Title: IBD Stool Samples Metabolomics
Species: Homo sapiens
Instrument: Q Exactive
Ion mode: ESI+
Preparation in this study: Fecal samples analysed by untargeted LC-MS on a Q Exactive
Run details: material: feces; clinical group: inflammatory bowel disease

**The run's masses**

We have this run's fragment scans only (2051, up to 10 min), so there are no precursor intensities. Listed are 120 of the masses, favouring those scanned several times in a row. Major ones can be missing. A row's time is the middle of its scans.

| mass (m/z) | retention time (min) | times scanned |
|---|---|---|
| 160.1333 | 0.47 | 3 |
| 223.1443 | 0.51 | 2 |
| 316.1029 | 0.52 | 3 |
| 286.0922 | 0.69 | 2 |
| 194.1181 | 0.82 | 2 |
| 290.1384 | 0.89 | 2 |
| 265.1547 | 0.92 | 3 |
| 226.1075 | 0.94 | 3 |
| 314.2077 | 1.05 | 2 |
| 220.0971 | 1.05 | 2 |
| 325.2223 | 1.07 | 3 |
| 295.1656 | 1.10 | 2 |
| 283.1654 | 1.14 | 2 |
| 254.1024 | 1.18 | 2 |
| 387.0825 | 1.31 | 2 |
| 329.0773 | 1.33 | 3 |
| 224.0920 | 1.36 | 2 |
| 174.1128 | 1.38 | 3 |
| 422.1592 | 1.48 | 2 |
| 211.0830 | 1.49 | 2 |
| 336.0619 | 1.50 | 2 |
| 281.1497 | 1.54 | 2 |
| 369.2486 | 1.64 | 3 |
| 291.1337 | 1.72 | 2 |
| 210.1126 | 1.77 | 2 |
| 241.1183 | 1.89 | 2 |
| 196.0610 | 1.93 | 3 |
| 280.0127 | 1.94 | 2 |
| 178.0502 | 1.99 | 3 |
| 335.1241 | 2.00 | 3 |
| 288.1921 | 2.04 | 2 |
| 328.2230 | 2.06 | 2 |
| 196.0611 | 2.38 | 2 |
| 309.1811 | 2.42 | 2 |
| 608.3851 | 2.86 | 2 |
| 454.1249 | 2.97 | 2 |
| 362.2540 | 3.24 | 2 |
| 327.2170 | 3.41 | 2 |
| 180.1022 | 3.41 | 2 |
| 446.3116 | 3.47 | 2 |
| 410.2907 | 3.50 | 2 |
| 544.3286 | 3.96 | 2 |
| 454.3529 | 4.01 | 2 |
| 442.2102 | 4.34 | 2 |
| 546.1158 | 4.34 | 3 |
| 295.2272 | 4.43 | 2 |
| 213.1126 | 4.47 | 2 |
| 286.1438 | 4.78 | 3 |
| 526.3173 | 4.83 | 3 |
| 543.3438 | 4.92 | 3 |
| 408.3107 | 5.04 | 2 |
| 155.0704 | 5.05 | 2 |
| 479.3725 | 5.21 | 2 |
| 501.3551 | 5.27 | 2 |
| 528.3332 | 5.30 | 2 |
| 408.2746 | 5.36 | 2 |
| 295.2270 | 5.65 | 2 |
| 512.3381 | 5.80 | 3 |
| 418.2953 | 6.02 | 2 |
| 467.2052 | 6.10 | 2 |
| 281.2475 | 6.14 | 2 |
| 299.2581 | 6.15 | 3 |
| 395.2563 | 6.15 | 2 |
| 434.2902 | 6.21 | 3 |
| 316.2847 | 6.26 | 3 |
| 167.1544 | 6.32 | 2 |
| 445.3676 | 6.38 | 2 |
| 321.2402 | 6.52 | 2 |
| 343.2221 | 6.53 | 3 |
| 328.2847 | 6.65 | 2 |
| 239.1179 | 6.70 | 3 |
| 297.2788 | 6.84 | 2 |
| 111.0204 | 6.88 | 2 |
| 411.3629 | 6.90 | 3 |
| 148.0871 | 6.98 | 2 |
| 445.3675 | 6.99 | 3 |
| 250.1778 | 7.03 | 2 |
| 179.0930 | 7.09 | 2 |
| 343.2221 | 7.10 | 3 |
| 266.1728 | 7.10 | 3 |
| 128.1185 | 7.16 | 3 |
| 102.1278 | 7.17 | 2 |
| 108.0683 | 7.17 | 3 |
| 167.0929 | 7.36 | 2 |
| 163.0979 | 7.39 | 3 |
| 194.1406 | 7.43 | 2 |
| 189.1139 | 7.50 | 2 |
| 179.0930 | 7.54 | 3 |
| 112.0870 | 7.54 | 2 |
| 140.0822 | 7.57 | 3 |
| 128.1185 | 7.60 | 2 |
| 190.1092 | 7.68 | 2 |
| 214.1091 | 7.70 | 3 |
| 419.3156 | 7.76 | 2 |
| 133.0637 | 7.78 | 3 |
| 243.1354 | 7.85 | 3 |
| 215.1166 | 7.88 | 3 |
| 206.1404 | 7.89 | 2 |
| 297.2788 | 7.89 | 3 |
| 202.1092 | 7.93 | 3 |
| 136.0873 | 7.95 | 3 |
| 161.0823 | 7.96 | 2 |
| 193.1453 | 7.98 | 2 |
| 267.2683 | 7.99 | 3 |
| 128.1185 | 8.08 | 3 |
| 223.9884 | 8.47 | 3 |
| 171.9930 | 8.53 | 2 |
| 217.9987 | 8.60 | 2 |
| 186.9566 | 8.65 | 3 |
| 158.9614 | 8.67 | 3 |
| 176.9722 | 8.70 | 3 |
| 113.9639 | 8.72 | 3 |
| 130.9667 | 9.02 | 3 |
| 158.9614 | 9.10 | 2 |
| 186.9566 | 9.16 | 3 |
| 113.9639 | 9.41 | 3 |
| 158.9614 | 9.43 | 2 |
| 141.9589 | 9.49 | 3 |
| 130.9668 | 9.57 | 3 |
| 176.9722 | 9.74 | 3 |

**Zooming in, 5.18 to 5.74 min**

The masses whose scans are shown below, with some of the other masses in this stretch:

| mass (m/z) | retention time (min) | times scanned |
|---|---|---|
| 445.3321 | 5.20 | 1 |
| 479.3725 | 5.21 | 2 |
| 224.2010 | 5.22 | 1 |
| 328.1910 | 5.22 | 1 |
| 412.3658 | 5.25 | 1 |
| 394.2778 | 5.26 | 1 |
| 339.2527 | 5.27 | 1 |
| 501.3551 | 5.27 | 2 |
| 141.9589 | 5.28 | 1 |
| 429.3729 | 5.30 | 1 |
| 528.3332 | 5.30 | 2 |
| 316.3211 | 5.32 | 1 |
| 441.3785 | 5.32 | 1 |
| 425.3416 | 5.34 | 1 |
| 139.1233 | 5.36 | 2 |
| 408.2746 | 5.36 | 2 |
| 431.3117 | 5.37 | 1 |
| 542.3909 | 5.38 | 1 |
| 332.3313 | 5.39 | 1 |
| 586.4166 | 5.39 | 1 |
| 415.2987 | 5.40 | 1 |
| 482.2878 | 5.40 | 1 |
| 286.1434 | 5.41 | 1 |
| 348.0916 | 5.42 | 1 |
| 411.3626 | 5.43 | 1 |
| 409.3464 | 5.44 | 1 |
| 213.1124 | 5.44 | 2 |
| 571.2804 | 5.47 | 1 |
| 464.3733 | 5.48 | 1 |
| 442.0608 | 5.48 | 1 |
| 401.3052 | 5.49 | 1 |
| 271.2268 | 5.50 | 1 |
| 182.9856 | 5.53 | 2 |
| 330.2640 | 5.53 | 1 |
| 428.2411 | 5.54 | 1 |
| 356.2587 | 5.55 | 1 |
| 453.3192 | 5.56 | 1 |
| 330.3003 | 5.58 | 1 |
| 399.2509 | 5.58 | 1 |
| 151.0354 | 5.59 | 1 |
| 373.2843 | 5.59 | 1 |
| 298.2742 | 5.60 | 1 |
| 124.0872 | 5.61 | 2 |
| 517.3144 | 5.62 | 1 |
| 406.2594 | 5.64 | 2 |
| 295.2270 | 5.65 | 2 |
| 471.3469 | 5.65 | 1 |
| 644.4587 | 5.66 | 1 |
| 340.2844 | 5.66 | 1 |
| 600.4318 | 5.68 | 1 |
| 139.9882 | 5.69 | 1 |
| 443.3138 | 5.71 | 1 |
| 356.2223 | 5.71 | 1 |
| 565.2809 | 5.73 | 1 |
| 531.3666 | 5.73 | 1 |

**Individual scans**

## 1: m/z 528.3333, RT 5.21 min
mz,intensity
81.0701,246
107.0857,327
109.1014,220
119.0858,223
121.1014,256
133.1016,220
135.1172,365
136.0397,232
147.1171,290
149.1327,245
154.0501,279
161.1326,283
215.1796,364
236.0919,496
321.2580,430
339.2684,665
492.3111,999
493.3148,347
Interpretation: Ion C31H46NO6+, likely [M+H]+ of C31H45NO6; structure open. Likely class: Steroids and steroid derivatives.
Peaks:
  492.3111 C31H42NO4+ (2 H2O lost)
  339.2684 C24H35O+ (C7H11NO5 lost)
  321.2580 C24H33+
  236.0919 C12H14NO4+
  215.1796 C16H23+
  161.1326 C12H17+
  154.0501 C7H8NO3+
  149.1327 C11H17+
  147.1171 C11H15+
  136.0397 C7H6NO2+
  135.1172 C10H15+
  133.1016 C10H13+
  121.1014 C9H13+
  119.0858 C9H11+
  109.1014 C8H13+
  107.0857 C8H11+
  81.0701 C6H9+
Possible structures for C31H45NO6 [M+H]+ (probability):
  CC(CCC(=O)Nc1ccc(O)c(C(=O)O)c1)C1CCC2C3CCC4CC(O)CCC4(C)C3CC(O)C12C (in silico): 0.15
  CC(CCC(=O)Nc1ccc(O)c(C(=O)O)c1)C1CCC2C3C(O)CC4CC(O)CCC4(C)C3CCC12C: 0.06
  none of these: 0.79

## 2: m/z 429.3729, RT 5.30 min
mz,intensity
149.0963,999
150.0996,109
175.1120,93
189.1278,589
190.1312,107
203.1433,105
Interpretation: Ion formula C29H49O2+; adduct and structure open. Likely class: Prenol lipids.
Peaks:
  203.1433 C14H19O+
  189.1278 C13H17O+
  175.1120 C12H15O+
  149.0963 C10H13O+

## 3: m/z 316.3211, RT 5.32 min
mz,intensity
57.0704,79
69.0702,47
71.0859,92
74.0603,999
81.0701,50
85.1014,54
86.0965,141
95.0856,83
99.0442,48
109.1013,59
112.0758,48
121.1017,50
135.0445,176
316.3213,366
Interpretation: Ion formula probably C19H42NO2+.
Peaks:
  316.3213 precursor
  121.1017 C9H13+
  109.1013 C8H13+
  95.0856 C7H11+
  86.0965 C5H12N+
  85.1014 C6H13+
  81.0701 C6H9+
  74.0603 C3H8NO+
  71.0859 C5H11+
  69.0702 C5H9+
  57.0704 C4H9+

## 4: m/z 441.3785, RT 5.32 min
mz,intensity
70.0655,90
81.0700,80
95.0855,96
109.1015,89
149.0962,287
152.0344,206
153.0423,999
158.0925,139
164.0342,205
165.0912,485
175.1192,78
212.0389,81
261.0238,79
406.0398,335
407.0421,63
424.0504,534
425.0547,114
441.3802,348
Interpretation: By mass alone: 158.0925 C6H12N3O2+, 149.0962 C10H13O+, 109.1015 C8H13+, 95.0855 C7H11+, 81.0700 C6H9+, 70.0655 C4H8N+. No confident formula. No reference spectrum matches.

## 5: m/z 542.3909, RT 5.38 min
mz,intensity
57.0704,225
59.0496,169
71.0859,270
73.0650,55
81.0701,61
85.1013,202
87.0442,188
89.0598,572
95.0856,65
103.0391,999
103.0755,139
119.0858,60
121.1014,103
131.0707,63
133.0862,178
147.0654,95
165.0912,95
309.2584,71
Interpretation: Ion C26H56NO10+, likely [M+NH4]+ of C26H52O10; structure open. Likely class: Carboxylic acids and derivatives.
Peaks:
  165.0912 C10H13O2+
  147.0654 C6H11O4+
  133.0862 C6H13O3+
  131.0707 C6H11O3+
  121.1014 C9H13+
  119.0858 C9H11+
  103.0755 C5H11O2+
  103.0391 C4H7O3+
  95.0856 C7H11+
  89.0598 C4H9O2+
  87.0442 C4H7O2+
  85.1013 C6H13+
  81.0701 C6H9+
  73.0650 C4H9O+
  71.0859 C5H11+
  59.0496 C3H7O+
  57.0704 C4H9+
Possible structures for C26H52O10 [M+NH4]+ (probability):
  CCCCCCCCCCOCCOCCOCCOCCOCCOCCOCCOCC(=O)O: 0.50
  CCCCCCOCCOCCOCCOCCOCCOCCOCCOCC(=O)OC(C)(C)C: 0.18
  none of these: 0.32

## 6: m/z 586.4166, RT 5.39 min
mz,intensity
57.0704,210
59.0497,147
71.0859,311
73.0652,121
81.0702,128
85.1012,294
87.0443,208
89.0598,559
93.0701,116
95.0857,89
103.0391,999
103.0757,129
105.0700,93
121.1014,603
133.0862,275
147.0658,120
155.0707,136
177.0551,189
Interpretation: Ion formula probably C28H60NO11+.
Peaks:
  177.0551 C10H9O3+
  155.0707 C8H11O3+
  147.0658 C6H11O4+
  133.0862 C6H13O3+
  121.1014 C9H13+
  105.0700 C8H9+
  103.0757 C5H11O2+
  103.0391 C4H7O3+
  95.0857 C7H11+
  93.0701 C7H9+
  89.0598 C4H9O2+
  87.0443 C4H7O2+
  85.1012 C6H13+
  81.0702 C6H9+
  73.0652 C4H9O+
  71.0859 C5H11+
  59.0497 C3H7O+
  57.0704 C4H9+

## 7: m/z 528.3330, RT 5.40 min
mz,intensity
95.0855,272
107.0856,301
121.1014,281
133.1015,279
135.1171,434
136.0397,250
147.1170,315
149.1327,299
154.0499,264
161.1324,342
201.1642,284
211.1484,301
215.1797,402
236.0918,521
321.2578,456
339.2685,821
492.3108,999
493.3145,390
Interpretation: Ion C31H46NO6+, likely [M+H]+ of C31H45NO6; structure open. Likely class: Steroids and steroid derivatives.
Peaks:
  492.3108 C31H42NO4+ (2 H2O lost)
  339.2685 C24H35O+ (C7H11NO5 lost)
  321.2578 C24H33+
  236.0918 C12H14NO4+
  215.1797 C16H23+
  211.1484 C16H19+
  201.1642 C15H21+
  161.1324 C12H17+
  154.0499 C7H8NO3+
  149.1327 C11H17+
  147.1170 C11H15+
  136.0397 C7H6NO2+
  135.1171 C10H15+
  133.1015 C10H13+
  121.1014 C9H13+
  107.0856 C8H11+
  95.0855 C7H11+
Possible structures for C31H45NO6 [M+H]+ (probability):
  CC(CCC(=O)Nc1ccc(O)c(C(=O)O)c1)C1CCC2C3CCC4CC(O)CCC4(C)C3CC(O)C12C (in silico): 0.15
  CC(CCC(=O)Nc1ccc(O)c(C(=O)O)c1)C1CCC2C3C(O)CC4CC(O)CCC4(C)C3CCC12C: 0.06
  none of these: 0.79

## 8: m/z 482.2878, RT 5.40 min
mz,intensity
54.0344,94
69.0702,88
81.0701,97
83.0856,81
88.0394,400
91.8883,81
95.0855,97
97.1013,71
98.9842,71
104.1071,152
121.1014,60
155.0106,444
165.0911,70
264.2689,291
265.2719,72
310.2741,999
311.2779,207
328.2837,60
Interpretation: Ranked ion formulas (unconfirmed): C22H45NO8P+, score 0.60. The first would be C22H44NO8P as [M+H]+. Under C22H45NO8P+: assigned ions: 310.2741 C19H36NO2+, 264.2689 C18H34N+, 165.0911 C10H13O2+, 155.0106 C3H8O5P+, 121.1014 C9H13+, 104.1071 C5H14NO+, 98.9842 H4O4P+, 97.1013 C7H13+, 95.0855 C7H11+, 88.0394 C3H6NO2+, 83.0856 C6H11+, 81.0701 C6H9+, 69.0702 C5H9+, 54.0344 C3H4N+. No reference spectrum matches.

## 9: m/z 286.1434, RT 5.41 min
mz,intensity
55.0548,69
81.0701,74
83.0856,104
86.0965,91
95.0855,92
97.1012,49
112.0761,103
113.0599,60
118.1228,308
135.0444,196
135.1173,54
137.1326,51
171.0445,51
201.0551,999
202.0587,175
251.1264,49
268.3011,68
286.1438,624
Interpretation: Likely Piperine, O=C(C=CC=Cc1ccc2c(c1)OCO2)N1CCCCC1 (C17H19NO3, [M+H]+). Likely class: Benzodioxoles.
Peaks:
  286.1438 precursor
  201.0551 C12H9O3+ (C5H11N lost)
  171.0445 C11H7O2+ (C6H13NO lost)
  135.1173 C10H15+ (C7H5NO3 lost)
  135.0444 C8H7O2+ (C9H13NO lost)
  113.0599 C6H9O2+ (C11H11NO lost)
  112.0761 C6H10NO+ (C11H10O2 lost)
  97.1012 C7H13+ (C10H7NO3 lost)
  95.0855 C7H11+ (C10H9NO3 lost)
  86.0965 C5H12N+
  83.0856 C6H11+
  81.0701 C6H9+
  55.0548 C4H7+
Possible structures for C17H19NO3 [M+H]+ (probability):
  Piperine, O=C(C=CC=Cc1ccc2c(c1)OCO2)N1CCCCC1: 0.89
  none of these: 0.11

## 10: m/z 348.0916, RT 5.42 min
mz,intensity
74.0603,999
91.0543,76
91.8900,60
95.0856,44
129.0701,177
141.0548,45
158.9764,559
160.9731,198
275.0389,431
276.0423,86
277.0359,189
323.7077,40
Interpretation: Ion C19H20Cl2NO+, likely [M+H]+ of C19H19Cl2NO; structure open.
Peaks:
  275.0389 C16H13Cl2+ (C3H7NO lost)
  158.9764 C7H5Cl2+ (C12H15NO lost)
  129.0701 C10H9+
  95.0856 C7H11+
  91.0543 C7H7+
  74.0603 C3H8NO+
Possible structures for C19H19Cl2NO [M+H]+ (probability):
  CCC(=O)NC1CCC(c2ccc(Cl)c(Cl)c2)c2ccccc21: 0.33
  none of these: 0.67

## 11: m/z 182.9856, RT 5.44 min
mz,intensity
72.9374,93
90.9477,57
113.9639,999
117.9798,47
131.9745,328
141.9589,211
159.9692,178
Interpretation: Reads as inorganic or metal-containing ion.

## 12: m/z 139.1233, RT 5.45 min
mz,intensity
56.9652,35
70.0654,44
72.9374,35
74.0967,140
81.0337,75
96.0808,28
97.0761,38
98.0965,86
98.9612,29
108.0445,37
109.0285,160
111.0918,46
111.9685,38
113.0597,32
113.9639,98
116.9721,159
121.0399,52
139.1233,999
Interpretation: Ion formula probably C8H15N2+. The call may need more than this one scan.

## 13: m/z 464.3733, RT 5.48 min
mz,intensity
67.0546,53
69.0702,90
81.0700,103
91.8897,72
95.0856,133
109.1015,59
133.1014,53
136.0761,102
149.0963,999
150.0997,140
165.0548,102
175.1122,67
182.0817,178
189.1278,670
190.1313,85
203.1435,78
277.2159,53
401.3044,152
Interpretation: Ion C28H50NO4+, likely [M+NH4]+ of C28H46O4; structure open. Likely class: Prenol lipids.
Peaks:
  401.3044 C26H41O3+
  277.2159 C18H29O2+ (C10H21NO2 lost)
  203.1435 C14H19O+
  189.1278 C13H17O+
  182.0817 C9H12NO3+
  175.1122 C12H15O+
  165.0548 C9H9O3+
  149.0963 C10H13O+
  133.1014 C10H13+
  109.1015 C8H13+
  95.0856 C7H11+
  81.0700 C6H9+
  69.0702 C5H9+
  67.0546 C5H7+

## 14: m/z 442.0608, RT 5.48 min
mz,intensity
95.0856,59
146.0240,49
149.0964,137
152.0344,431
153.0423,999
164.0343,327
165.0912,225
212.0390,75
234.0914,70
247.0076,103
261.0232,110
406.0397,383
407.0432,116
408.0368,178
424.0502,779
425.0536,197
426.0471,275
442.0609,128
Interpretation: Losses from the precursor: H2O to 424.0502, 2 H2O to 406.0397. By mass alone: 149.0964 C10H13O+, 95.0856 C7H11+. Ranked ion formulas (unconfirmed): C23H18Cl2NO4+, score 0.09. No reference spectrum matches.

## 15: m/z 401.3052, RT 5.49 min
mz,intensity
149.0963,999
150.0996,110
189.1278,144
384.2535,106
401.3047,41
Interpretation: Ion formula C26H41O3+; adduct and structure open.
Peaks:
  401.3047 precursor
  189.1278 C13H17O+
  149.0963 C10H13O+

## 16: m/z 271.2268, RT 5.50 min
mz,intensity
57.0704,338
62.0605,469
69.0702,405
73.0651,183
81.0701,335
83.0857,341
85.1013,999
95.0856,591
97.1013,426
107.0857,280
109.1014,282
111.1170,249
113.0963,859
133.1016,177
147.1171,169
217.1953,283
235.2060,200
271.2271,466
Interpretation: Ion C16H31O3+, likely [M+H]+ of C16H30O3; structure open. Likely class: Fatty Acyls.
Peaks:
  271.2271 precursor
  235.2060 C16H27O+ (2 H2O lost)
  217.1953 C16H25+ (3 H2O lost)
  147.1171 C11H15+
  133.1016 C10H13+
  113.0963 C7H13O+ (C9H18O2 lost)
  111.1170 C8H15+ (C8H16O3 lost)
  109.1014 C8H13+ (C8H18O3 lost)
  107.0857 C8H11+
  97.1013 C7H13+ (C9H18O3 lost)
  95.0856 C7H11+ (C9H20O3 lost)
  85.1013 C6H13+ (C10H18O3 lost)
  83.0857 C6H11+ (C10H20O3 lost)
  81.0701 C6H9+ (C10H22O3 lost)
  73.0651 C4H9O+ (C12H22O2 lost)
  69.0702 C5H9+
  57.0704 C4H9+

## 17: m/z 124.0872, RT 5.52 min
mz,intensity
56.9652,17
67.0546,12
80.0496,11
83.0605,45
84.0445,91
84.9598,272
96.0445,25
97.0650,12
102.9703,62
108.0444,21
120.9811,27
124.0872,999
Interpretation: Ion formula probably C6H10N3+. The call may need more than this one scan.

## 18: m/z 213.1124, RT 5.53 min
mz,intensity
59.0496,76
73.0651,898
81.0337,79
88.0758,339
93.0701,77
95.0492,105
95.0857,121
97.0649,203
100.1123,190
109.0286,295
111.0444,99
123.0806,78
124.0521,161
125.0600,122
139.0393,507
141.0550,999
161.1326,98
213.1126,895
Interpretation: Ion C11H17O4+, likely [M+H]+ of C11H16O4; structure open.
Peaks:
  213.1126 precursor
  141.0550 C7H9O3+ (C4H8O lost)
  139.0393 C7H7O3+ (C4H10O lost)
  125.0600 C7H9O2+ (C4H8O2 lost)
  124.0521 C7H8O2+•
  123.0806 C8H11O+ (C3H6O3 lost)
  111.0444 C6H7O2+ (C5H10O2 lost)
  109.0286 C6H5O2+ (C5H12O2 lost)
  97.0649 C6H9O+ (C5H8O3 lost)
  95.0857 C7H11+ (C4H6O4 lost)
  95.0492 C6H7O+ (C5H10O3 lost)
  93.0701 C7H9+ (C4H8O4 lost)
  81.0337 C5H5O+ (C6H12O3 lost)
  73.0651 C4H9O+ (C7H8O3 lost)
  59.0496 C3H7O+ (C8H10O3 lost)

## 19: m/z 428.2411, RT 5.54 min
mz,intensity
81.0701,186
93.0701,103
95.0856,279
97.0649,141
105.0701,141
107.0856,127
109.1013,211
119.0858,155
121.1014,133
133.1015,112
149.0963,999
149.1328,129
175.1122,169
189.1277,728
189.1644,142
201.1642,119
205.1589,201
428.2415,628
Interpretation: Ion C23H35NNaO5+, likely [M+Na]+ of C23H35NO5; structure open. Likely class: Benzene and substituted derivatives. This ion alone may not settle the call.
Peaks:
  428.2415 precursor
  205.1589 C14H21O+
  201.1642 C15H21+
  189.1644 C14H21+
  189.1277 C13H17O+
  175.1122 C12H15O+
  149.1328 C11H17+
  149.0963 C10H13O+
  133.1015 C10H13+
  121.1014 C9H13+
  119.0858 C9H11+
  109.1013 C8H13+
  107.0856 C8H11+
  105.0701 C8H9+
  97.0649 C6H9O+
  95.0856 C7H11+
  93.0701 C7H9+
  81.0701 C6H9+

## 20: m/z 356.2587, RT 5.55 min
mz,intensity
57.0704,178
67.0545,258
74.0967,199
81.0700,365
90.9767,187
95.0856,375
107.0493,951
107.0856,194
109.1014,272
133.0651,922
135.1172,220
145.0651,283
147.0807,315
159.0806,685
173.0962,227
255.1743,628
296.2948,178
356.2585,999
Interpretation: Ion formula C23H34NO2+; adduct and structure open. Likely class: Steroids and steroid derivatives.
Peaks:
  356.2585 precursor
  255.1743 C18H23O+ (C5H11NO lost)
  173.0962 C12H13O+ (C11H21NO lost)
  159.0806 C11H11O+ (C12H23NO lost)
  147.0807 C10H11O+
  145.0651 C10H9O+
  135.1172 C10H15+
  133.0651 C9H9O+
  109.1014 C8H13+
  107.0856 C8H11+
  107.0493 C7H7O+
  95.0856 C7H11+
  81.0700 C6H9+
  74.0967 C4H12N+
  67.0545 C5H7+
  57.0704 C4H9+

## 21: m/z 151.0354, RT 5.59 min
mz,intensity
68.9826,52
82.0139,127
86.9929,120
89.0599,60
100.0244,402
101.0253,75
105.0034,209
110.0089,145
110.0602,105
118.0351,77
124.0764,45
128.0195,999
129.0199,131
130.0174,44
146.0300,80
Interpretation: Likely magnesium adduct ion: MgC5H7N2O2+.

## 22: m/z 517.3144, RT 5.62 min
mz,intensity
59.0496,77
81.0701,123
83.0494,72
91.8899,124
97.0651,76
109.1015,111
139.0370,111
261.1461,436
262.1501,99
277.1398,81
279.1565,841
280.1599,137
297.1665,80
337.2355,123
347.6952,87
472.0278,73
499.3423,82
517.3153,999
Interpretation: Ion formula probably C28H46NaO7+.
Peaks:
  517.3153 precursor
  337.2355 C18H34NaO4+ (C10H12O3 lost)
  279.1565 C14H24NaO4+
  261.1461 C14H22NaO3+
  139.0370 C5H8NaO3+
  109.1015 C8H13+
  97.0651 C6H9O+
  83.0494 C5H7O+
  81.0701 C6H9+
  59.0496 C3H7O+

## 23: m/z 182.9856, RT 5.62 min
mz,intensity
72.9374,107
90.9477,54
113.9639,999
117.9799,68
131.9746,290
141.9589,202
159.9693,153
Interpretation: Reads as inorganic or metal-containing ion.

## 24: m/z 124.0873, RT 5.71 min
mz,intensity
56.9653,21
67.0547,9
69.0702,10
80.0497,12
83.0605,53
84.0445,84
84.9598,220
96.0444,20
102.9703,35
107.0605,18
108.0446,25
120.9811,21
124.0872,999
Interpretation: Ion formula probably C6H10N3+. The call may need more than this one scan.

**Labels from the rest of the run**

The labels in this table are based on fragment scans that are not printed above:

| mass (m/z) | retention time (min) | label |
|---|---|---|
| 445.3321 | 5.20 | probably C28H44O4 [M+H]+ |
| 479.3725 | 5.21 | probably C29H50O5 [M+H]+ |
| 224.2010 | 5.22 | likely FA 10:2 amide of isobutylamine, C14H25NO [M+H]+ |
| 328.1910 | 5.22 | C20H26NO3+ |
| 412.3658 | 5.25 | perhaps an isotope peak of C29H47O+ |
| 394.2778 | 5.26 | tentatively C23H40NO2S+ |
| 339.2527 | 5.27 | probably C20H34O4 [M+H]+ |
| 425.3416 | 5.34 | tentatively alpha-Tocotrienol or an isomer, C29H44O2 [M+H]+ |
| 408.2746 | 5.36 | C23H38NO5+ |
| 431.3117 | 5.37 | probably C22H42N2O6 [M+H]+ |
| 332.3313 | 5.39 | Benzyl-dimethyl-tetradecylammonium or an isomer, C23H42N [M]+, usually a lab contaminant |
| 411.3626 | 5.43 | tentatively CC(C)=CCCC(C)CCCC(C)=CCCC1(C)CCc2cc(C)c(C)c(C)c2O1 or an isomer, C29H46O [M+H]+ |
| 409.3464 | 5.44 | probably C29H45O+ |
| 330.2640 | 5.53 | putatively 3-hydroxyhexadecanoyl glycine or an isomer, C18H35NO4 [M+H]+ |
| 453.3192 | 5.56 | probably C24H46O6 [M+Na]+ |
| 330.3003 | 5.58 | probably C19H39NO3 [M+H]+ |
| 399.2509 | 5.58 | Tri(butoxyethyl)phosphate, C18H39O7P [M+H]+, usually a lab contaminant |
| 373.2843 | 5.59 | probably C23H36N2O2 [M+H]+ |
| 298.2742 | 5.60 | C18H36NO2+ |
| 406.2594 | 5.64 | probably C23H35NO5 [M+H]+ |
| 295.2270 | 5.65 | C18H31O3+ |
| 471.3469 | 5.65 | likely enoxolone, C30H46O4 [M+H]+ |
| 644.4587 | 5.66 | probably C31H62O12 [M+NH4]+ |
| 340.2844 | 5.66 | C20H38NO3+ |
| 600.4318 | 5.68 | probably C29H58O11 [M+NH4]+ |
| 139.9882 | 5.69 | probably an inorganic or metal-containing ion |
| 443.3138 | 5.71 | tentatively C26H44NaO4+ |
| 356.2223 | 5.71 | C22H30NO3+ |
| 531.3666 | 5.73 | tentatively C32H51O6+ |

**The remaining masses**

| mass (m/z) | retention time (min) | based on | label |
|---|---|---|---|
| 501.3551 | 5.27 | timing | probably [M+Na]+ of the molecule that gives 479.3725 (C29H50O5) |
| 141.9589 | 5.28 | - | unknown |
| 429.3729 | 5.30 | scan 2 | C29H49O2+ |
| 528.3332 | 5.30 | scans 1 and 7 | probably C31H45NO6 [M+H]+ |
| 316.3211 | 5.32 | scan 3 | tentatively C19H42NO2+ |
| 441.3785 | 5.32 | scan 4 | unknown |
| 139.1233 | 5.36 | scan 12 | tentatively C8H15N2+ |
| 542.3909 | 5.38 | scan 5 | probably C26H52O10 [M+NH4]+ |
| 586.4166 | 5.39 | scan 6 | tentatively C28H60NO11+ |
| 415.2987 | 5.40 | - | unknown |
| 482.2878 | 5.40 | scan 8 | unknown |
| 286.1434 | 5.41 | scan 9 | likely Piperine, C17H19NO3 [M+H]+ |
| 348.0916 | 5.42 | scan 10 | probably C19H19Cl2NO [M+H]+ |
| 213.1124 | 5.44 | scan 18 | probably C11H16O4 [M+H]+ |
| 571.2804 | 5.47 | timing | probably [2M+H]+ of the molecule that gives 286.1434 (likely Piperine) |
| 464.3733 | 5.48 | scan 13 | probably C28H46O4 [M+NH4]+ |
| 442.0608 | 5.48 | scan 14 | unknown |
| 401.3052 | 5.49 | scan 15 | C26H41O3+ |
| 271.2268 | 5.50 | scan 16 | probably C16H30O3 [M+H]+ |
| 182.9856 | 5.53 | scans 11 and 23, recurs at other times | probably an inorganic or metal-containing ion (perhaps background, or a peak's tail) |
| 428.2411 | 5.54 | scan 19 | probably C23H35NO5 [M+Na]+ |
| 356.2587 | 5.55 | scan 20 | C23H34NO2+ |
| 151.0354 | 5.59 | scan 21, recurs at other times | probably a magnesium adduct ion (perhaps background, or a peak's tail) |
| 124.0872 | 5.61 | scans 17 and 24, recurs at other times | tentatively C6H10N3+ (perhaps background, or a peak's tail) |
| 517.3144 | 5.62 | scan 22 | tentatively C28H46NaO7+ |
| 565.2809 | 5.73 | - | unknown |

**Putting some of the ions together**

- At 5.21 min, 2 masses probably come from one molecule, C29H50O5: 479.3725 [M+H]+ and 501.3551 [M+Na]+.
- At 5.41 min, 2 masses probably come from one molecule, likely Piperine (C17H19NO3): 286.1434 [M+H]+ and 571.2804 [2M+H]+.